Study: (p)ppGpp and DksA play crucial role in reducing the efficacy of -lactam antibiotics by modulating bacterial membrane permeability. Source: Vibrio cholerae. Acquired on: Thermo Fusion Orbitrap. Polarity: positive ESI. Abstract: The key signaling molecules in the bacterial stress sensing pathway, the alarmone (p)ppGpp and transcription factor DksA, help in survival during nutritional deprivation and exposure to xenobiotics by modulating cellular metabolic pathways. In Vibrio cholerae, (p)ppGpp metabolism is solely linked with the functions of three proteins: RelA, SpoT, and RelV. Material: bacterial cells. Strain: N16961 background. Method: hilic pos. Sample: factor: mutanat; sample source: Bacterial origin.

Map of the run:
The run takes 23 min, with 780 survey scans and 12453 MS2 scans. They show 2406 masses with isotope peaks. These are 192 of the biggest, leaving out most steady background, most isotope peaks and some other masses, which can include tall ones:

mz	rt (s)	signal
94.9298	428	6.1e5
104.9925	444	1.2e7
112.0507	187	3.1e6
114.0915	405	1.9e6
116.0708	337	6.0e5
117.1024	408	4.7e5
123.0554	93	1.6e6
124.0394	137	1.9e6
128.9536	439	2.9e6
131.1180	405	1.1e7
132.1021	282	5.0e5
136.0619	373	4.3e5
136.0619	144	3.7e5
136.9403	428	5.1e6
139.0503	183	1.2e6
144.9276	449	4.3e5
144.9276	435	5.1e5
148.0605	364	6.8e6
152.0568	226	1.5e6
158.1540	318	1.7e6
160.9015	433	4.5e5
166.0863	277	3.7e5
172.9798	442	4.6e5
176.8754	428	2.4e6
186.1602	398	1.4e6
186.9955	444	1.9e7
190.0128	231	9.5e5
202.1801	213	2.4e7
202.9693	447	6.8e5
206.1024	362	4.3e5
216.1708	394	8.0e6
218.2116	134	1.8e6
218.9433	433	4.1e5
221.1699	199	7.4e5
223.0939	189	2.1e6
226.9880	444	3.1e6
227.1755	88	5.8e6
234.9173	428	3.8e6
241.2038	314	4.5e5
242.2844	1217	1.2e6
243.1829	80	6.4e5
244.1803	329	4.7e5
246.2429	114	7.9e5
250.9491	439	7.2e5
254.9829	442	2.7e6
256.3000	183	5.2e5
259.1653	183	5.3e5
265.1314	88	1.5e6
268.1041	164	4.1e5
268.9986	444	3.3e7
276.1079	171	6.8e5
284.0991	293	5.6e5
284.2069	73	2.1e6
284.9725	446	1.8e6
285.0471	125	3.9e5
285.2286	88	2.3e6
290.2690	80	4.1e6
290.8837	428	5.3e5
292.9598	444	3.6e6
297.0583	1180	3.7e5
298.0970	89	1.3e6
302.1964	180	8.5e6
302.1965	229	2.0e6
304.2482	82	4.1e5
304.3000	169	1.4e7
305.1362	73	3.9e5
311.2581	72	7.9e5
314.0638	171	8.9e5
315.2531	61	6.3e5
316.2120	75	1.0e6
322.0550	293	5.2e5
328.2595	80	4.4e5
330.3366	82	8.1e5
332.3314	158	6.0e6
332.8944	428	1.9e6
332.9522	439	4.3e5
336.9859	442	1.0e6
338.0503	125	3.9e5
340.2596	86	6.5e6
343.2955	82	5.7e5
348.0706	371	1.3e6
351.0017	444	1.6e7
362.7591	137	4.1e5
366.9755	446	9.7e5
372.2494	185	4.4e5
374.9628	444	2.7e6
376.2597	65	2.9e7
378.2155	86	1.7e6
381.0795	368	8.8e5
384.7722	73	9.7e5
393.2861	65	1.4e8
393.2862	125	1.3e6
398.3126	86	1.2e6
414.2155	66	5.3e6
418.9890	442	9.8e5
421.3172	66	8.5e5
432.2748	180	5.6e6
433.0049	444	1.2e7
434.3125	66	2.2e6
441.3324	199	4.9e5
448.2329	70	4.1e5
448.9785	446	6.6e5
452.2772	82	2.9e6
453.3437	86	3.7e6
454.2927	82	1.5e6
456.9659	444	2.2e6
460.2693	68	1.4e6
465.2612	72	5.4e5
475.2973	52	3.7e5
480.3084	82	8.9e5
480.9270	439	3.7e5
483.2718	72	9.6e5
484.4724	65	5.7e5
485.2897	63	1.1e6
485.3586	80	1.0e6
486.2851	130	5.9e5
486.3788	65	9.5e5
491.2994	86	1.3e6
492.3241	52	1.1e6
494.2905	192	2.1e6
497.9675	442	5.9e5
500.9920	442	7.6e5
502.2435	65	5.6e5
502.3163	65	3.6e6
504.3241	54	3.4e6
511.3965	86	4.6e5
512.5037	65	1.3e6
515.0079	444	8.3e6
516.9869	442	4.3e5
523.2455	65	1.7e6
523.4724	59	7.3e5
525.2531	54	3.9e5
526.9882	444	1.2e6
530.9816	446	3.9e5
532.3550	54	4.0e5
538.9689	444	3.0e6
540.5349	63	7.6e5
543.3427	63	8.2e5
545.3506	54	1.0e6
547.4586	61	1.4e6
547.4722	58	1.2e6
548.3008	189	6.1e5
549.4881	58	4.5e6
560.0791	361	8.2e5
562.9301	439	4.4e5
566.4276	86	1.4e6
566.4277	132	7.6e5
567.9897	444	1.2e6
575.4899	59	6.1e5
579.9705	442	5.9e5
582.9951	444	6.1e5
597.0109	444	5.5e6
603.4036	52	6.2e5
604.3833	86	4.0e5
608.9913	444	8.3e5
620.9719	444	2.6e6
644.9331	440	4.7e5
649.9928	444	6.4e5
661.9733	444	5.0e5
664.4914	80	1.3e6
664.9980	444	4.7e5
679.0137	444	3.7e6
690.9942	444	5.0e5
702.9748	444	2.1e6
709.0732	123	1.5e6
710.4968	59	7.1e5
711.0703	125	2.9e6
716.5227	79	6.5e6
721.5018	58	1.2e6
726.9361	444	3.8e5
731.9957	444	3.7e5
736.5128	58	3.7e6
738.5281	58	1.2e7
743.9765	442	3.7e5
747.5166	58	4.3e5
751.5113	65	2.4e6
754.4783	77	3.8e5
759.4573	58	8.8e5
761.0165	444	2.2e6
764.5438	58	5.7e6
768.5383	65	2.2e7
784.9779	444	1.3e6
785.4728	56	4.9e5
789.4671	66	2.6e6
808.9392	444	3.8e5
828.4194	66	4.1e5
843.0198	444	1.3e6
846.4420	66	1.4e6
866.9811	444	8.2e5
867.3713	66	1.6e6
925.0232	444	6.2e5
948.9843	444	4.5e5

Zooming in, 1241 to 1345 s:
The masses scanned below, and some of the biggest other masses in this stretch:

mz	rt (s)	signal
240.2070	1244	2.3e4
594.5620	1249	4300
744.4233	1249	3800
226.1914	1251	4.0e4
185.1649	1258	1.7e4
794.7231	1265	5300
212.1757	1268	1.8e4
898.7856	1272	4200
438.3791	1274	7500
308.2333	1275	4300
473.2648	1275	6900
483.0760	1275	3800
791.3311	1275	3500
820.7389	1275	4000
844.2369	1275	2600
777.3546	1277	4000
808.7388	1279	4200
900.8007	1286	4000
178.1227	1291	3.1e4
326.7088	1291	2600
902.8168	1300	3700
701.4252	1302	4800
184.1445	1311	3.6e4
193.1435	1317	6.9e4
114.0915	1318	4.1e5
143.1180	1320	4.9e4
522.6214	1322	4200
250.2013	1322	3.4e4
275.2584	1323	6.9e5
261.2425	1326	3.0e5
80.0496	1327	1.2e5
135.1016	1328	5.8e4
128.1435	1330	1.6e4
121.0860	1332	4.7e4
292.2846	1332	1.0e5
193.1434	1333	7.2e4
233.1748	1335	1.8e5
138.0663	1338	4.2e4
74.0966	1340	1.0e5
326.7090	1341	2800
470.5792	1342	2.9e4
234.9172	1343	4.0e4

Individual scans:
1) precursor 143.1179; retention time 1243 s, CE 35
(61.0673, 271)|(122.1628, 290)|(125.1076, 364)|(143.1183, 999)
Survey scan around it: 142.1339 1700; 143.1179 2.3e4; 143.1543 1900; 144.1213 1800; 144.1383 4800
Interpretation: The ion is C7H15N2O+.

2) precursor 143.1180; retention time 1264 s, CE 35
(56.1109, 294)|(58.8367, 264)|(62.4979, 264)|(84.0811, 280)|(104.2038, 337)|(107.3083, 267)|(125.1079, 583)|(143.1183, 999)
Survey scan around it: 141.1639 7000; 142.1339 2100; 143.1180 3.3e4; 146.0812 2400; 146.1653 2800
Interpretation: Likely formula C7H14N2O ([M+H]+, ion C7H15N2O+).

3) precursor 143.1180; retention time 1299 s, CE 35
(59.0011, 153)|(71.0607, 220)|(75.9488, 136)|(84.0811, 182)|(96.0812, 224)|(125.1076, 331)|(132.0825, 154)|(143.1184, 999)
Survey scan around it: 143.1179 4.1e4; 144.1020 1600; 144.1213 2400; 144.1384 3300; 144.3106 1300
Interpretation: Likely formula C7H14N2O ([M+H]+, ion C7H15N2O+).
Peak formulas, by exact mass:
  143.1184 precursor
  125.1076 C7H13N2+
  96.0812 C6H10N+
  84.0811 C5H10N+
  71.0607 C3H7N2+

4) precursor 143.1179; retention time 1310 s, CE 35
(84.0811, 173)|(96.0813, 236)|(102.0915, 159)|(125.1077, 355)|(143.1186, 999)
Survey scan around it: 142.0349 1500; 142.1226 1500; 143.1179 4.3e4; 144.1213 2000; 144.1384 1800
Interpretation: The ion is C7H15N2O+.
Peak formulas, by exact mass:
  143.1186 precursor
  125.1077 C7H13N2+
  102.0915 C5H12NO+
  96.0813 C6H10N+
  84.0811 C5H10N+

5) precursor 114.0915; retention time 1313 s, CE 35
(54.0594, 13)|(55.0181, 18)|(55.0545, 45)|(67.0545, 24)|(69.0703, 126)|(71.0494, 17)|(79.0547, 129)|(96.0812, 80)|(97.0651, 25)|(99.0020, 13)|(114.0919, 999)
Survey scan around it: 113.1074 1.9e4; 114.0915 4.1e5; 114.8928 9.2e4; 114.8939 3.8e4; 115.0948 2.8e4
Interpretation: The ion is C6H12NO+.
Peak formulas, by exact mass:
  114.0919 precursor
  97.0651 C6H9O+
  96.0812 C6H10N+
  79.0547 C6H7+
  71.0494 C4H7O+
  69.0703 C5H9+
  67.0545 C5H7+
  55.0545 C4H7+
  55.0181 C3H3O+

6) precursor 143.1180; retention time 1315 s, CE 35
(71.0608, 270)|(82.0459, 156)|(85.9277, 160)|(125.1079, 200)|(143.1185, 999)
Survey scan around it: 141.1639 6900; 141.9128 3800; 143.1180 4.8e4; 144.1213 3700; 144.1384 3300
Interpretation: The ion is C7H15N2O+.
Candidates for C7H14N2O [M+H]+, with the chance of each:
  CCC(O)CN(C#N)CC (in silico) (0.07)
  2-(4,5-dihydro-1H-imidazol-2-yl)butan-2-ol, CCC(C)(O)C1=NCCN1 (0.04)
  none of these (0.89)
Peak formulas, by exact mass:
  143.1185 precursor
  125.1079 C7H13N2+
  71.0608 C3H7N2+

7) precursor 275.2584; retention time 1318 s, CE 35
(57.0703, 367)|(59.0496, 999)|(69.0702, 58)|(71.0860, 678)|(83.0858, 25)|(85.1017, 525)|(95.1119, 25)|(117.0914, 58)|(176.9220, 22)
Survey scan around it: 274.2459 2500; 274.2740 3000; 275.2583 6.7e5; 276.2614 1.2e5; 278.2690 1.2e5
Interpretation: Likely formula C16H34O3 ([M+H]+, ion C16H35O3+).
Candidates for C16H34O3 [M+H]+, with the chance of each:
  1-(1-decoxypropan-2-yloxy)propan-2-ol, CCCCCCCCCCOCC(C)OCC(C)O (0.11)
  CC(C)CCCC(C)CCOCC(C)OCC(C)O (in silico) (0.08)
  none of these (0.81)
Peak formulas, by exact mass:
  117.0914 C6H13O2+
  85.1017 C6H13+
  71.0860 C5H11+
  69.0702 C5H9+
  59.0496 C3H7O+
  57.0703 C4H9+

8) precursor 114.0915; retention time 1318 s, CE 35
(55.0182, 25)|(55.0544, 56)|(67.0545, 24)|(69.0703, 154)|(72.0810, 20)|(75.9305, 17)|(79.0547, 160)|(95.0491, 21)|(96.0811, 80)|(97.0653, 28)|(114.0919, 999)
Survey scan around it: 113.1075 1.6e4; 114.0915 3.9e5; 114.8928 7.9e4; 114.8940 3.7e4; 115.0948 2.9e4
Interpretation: The ion is C6H12NO+.
Peak formulas, by exact mass:
  114.0919 precursor
  97.0653 C6H9O+
  96.0811 C6H10N+
  79.0547 C6H7+
  72.0810 C4H10N+
  69.0703 C5H9+
  67.0545 C5H7+
  55.0544 C4H7+
  55.0182 C3H3O+

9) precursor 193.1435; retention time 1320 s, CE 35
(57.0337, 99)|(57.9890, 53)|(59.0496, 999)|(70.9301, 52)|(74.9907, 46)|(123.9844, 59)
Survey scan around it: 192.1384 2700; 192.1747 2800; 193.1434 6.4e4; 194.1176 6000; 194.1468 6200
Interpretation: The ion is C9H21O4+.
Candidates for C9H20O4 [M+H]+, with the chance of each:
  2-[2-(2-hydroxypropoxy)propoxy]propan-1-ol, CC(O)COC(C)COC(C)CO (0.20)
  CC(CO)OCCCOCCCO (in silico) (0.05)
  CCOCCC(OCC)OCCO (in silico) (0.03)
  none of these (0.72)
Peak formulas, by exact mass:
  59.0496 C3H7O+
  57.0337 C3H5O+

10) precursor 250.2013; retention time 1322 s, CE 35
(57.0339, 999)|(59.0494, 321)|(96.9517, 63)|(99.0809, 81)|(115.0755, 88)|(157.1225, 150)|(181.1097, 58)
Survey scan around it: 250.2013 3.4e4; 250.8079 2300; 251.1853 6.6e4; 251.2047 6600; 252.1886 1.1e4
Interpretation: Ion formula probably C12H28NO4+.
Peak formulas, by exact mass:
  157.1225 C9H17O2+
  115.0755 C6H11O2+
  99.0809 C6H11O+
  59.0494 C3H7O+
  57.0339 C3H5O+

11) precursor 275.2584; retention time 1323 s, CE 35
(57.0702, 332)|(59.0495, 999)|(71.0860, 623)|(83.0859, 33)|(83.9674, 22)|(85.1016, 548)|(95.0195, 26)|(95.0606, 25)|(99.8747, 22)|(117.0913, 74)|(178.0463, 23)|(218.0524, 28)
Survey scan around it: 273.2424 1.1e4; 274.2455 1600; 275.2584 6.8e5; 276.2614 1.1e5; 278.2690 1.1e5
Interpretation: Likely formula C16H34O3 ([M+H]+, ion C16H35O3+).
Candidates for C16H34O3 [M+H]+, with the chance of each:
  1-(1-decoxypropan-2-yloxy)propan-2-ol, CCCCCCCCCCOCC(C)OCC(C)O (0.11)
  CC(C)CCCC(C)CCOCC(C)OCC(C)O (in silico) (0.08)
  none of these (0.81)
Peak formulas, by exact mass:
  117.0913 C6H13O2+
  85.1016 C6H13+
  71.0860 C5H11+
  59.0495 C3H7O+
  57.0702 C4H9+

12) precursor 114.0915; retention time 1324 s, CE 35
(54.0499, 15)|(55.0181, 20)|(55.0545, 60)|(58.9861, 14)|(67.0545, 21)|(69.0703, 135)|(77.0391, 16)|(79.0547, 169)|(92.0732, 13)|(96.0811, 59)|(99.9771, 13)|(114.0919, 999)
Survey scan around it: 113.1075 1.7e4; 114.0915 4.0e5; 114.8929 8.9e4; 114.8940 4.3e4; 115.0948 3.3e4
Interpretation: The ion is C6H12NO+.
Peak formulas, by exact mass:
  114.0919 precursor
  96.0811 C6H10N+
  79.0547 C6H7+
  69.0703 C5H9+
  67.0545 C5H7+
  55.0545 C4H7+
  55.0181 C3H3O+

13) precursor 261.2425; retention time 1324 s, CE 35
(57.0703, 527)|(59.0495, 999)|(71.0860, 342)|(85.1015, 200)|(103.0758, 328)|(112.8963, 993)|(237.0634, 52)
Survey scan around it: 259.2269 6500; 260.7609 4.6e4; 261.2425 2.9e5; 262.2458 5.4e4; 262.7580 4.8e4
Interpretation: Likely formula C15H32O3 ([M+H]+, ion C15H33O3+). Class: Organooxygen compounds.
Candidates for C15H32O3 [M+H]+, with the chance of each:
  1-[2-(2-methoxyethoxy)ethoxy]decane, CCCCCCCCCCOCCOCCOC (0.45)
  none of these (0.55)
Peak formulas, by exact mass:
  103.0758 C5H11O2+
  85.1015 C6H13+
  71.0860 C5H11+
  59.0495 C3H7O+
  57.0703 C4H9+

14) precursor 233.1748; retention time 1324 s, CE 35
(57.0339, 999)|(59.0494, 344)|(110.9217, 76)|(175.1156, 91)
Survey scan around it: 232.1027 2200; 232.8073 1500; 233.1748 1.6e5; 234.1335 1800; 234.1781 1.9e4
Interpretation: The ion is C12H25O4+.
Peak formulas, by exact mass:
  59.0494 C3H7O+
  57.0339 C3H5O+

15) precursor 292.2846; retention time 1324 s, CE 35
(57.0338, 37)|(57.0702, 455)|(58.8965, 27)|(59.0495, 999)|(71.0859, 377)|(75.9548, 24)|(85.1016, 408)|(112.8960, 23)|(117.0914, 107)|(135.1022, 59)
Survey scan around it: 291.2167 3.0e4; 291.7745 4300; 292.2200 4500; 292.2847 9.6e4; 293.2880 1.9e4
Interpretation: Likely formula C16H34O3 ([M+NH4]+, ion C16H38NO3+).
Peak formulas, by exact mass:
  135.1022 C6H15O3+
  117.0914 C6H13O2+
  85.1016 C6H13+
  71.0859 C5H11+
  59.0495 C3H7O+
  57.0702 C4H9+

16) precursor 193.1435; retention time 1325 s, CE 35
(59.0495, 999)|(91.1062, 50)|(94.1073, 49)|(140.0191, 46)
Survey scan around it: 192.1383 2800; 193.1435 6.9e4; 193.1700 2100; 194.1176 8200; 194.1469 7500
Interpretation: The ion is C9H21O4+.
Peak formulas, by exact mass:
  59.0495 C3H7O+

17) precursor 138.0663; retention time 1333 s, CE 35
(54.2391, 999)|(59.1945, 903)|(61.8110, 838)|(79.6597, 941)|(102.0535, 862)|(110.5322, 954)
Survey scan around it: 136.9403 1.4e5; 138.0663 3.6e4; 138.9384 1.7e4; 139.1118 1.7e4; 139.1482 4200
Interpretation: Ion formula probably C6H8N3O+. A better scan would help confirm this. Some main peaks are unassigned, so the spectrum may be mixed.

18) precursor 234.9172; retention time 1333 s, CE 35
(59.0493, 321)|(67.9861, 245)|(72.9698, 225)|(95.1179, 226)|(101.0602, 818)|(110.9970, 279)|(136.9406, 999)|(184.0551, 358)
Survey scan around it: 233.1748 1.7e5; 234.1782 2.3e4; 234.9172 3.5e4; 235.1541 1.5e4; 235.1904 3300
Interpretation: Losses from the precursor: H3PO4 to 136.9406. No formula scored well. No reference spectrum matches. The spectrum may be mixed.

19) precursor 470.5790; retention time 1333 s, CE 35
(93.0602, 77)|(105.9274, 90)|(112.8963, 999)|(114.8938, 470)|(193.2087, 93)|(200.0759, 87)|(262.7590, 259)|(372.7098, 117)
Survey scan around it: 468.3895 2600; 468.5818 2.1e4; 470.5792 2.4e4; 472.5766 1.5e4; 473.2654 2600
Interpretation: Reads as inorganic or metal-containing ion.

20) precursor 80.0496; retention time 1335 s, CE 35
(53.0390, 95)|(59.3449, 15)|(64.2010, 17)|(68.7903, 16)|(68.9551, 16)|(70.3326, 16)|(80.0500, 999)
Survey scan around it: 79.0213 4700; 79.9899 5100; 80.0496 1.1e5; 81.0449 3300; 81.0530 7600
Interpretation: The ion is C5H6N+.
Peak formulas, by exact mass:
  80.0500 precursor
  53.0390 C4H5+

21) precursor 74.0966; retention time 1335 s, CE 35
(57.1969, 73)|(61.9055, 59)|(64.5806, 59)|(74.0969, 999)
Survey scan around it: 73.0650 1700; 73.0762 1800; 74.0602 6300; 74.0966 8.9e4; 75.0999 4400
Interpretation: The ion is C4H12N+. A better scan would help confirm this.

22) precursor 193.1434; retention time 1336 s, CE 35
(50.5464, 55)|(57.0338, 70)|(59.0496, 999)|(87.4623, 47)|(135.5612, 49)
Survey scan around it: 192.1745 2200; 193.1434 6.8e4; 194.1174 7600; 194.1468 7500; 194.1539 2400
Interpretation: Likely formula C9H20O4 ([M+H]+, ion C9H21O4+). Class: Organooxygen compounds.
Candidates for C9H20O4 [M+H]+, with the chance of each:
  2-[2-(2-hydroxypropoxy)propoxy]propan-1-ol, CC(O)COC(C)COC(C)CO (0.19)
  1-[2-(2-hydroxypropoxy)propoxy]propan-2-ol, CC(O)COCC(C)OCC(C)O (0.10)
  3-[3-(3-hydroxypropoxy)propoxy]propan-1-ol, OCCCOCCCOCCCO (0.07)
  none of these (0.64)
Peak formulas, by exact mass:
  59.0496 C3H7O+
  57.0338 C3H5O+

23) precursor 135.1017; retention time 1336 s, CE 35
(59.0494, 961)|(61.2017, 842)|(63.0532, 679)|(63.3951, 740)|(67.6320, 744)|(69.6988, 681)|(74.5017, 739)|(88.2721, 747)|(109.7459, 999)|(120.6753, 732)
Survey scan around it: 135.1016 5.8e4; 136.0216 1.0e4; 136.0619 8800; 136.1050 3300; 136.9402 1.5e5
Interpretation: The ion is C6H15O3+. A better scan would help confirm this. Some main peaks are unassigned, so the spectrum may be mixed.

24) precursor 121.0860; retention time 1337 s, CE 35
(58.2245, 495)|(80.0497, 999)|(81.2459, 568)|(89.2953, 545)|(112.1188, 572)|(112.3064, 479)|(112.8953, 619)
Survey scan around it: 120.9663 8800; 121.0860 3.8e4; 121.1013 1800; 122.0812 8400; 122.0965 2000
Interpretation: Ion formula probably C5H13O3+. Some main peaks are unassigned, so the spectrum may be mixed.

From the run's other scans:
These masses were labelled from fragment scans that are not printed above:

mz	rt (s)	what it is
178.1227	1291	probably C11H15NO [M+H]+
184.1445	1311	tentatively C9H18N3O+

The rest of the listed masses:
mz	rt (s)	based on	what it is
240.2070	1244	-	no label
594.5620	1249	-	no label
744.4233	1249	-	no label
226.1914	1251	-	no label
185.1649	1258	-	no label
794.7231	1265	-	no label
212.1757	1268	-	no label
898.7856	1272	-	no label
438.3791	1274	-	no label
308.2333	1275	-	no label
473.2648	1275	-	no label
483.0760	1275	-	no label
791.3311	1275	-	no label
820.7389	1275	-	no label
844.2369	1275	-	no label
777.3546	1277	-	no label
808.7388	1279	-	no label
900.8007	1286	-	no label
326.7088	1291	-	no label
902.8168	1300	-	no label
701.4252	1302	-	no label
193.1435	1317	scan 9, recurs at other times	C9H21O4+ (perhaps background, or a peak's tail)
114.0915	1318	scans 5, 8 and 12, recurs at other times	C6H12NO+ (perhaps background, or a peak's tail)
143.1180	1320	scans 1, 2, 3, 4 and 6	probably C7H14N2O [M+H]+
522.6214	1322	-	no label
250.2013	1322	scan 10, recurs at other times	tentatively C12H28NO4+ (perhaps background, or a peak's tail)
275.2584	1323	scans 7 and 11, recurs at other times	probably C16H34O3 [M+H]+ (perhaps background, or a peak's tail)
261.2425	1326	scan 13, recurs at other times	probably C15H32O3 [M+H]+ (perhaps background, or a peak's tail)
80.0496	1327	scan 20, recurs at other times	C5H6N+ (perhaps background, or a peak's tail)
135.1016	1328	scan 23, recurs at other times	probably C6H15O3+ (the spectrum may be mixed) (perhaps background, or a peak's tail)
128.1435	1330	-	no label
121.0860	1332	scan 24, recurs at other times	tentatively C5H13O3+ (the spectrum may be mixed) (perhaps background, or a peak's tail)
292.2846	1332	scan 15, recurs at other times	probably C16H34O3 [M+NH4]+ (perhaps background, or a peak's tail)
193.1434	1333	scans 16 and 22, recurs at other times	probably C9H20O4 [M+H]+ (perhaps background, or a peak's tail)
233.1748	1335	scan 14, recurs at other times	C12H25O4+ (perhaps background, or a peak's tail)
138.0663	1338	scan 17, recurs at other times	tentatively C6H8N3O+ (the spectrum may be mixed) (perhaps background, or a peak's tail)
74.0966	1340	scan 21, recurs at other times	probably C4H12N+ (perhaps background, or a peak's tail)
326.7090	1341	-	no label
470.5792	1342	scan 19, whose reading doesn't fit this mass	no label
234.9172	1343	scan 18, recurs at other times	no label (perhaps background, or a peak's tail)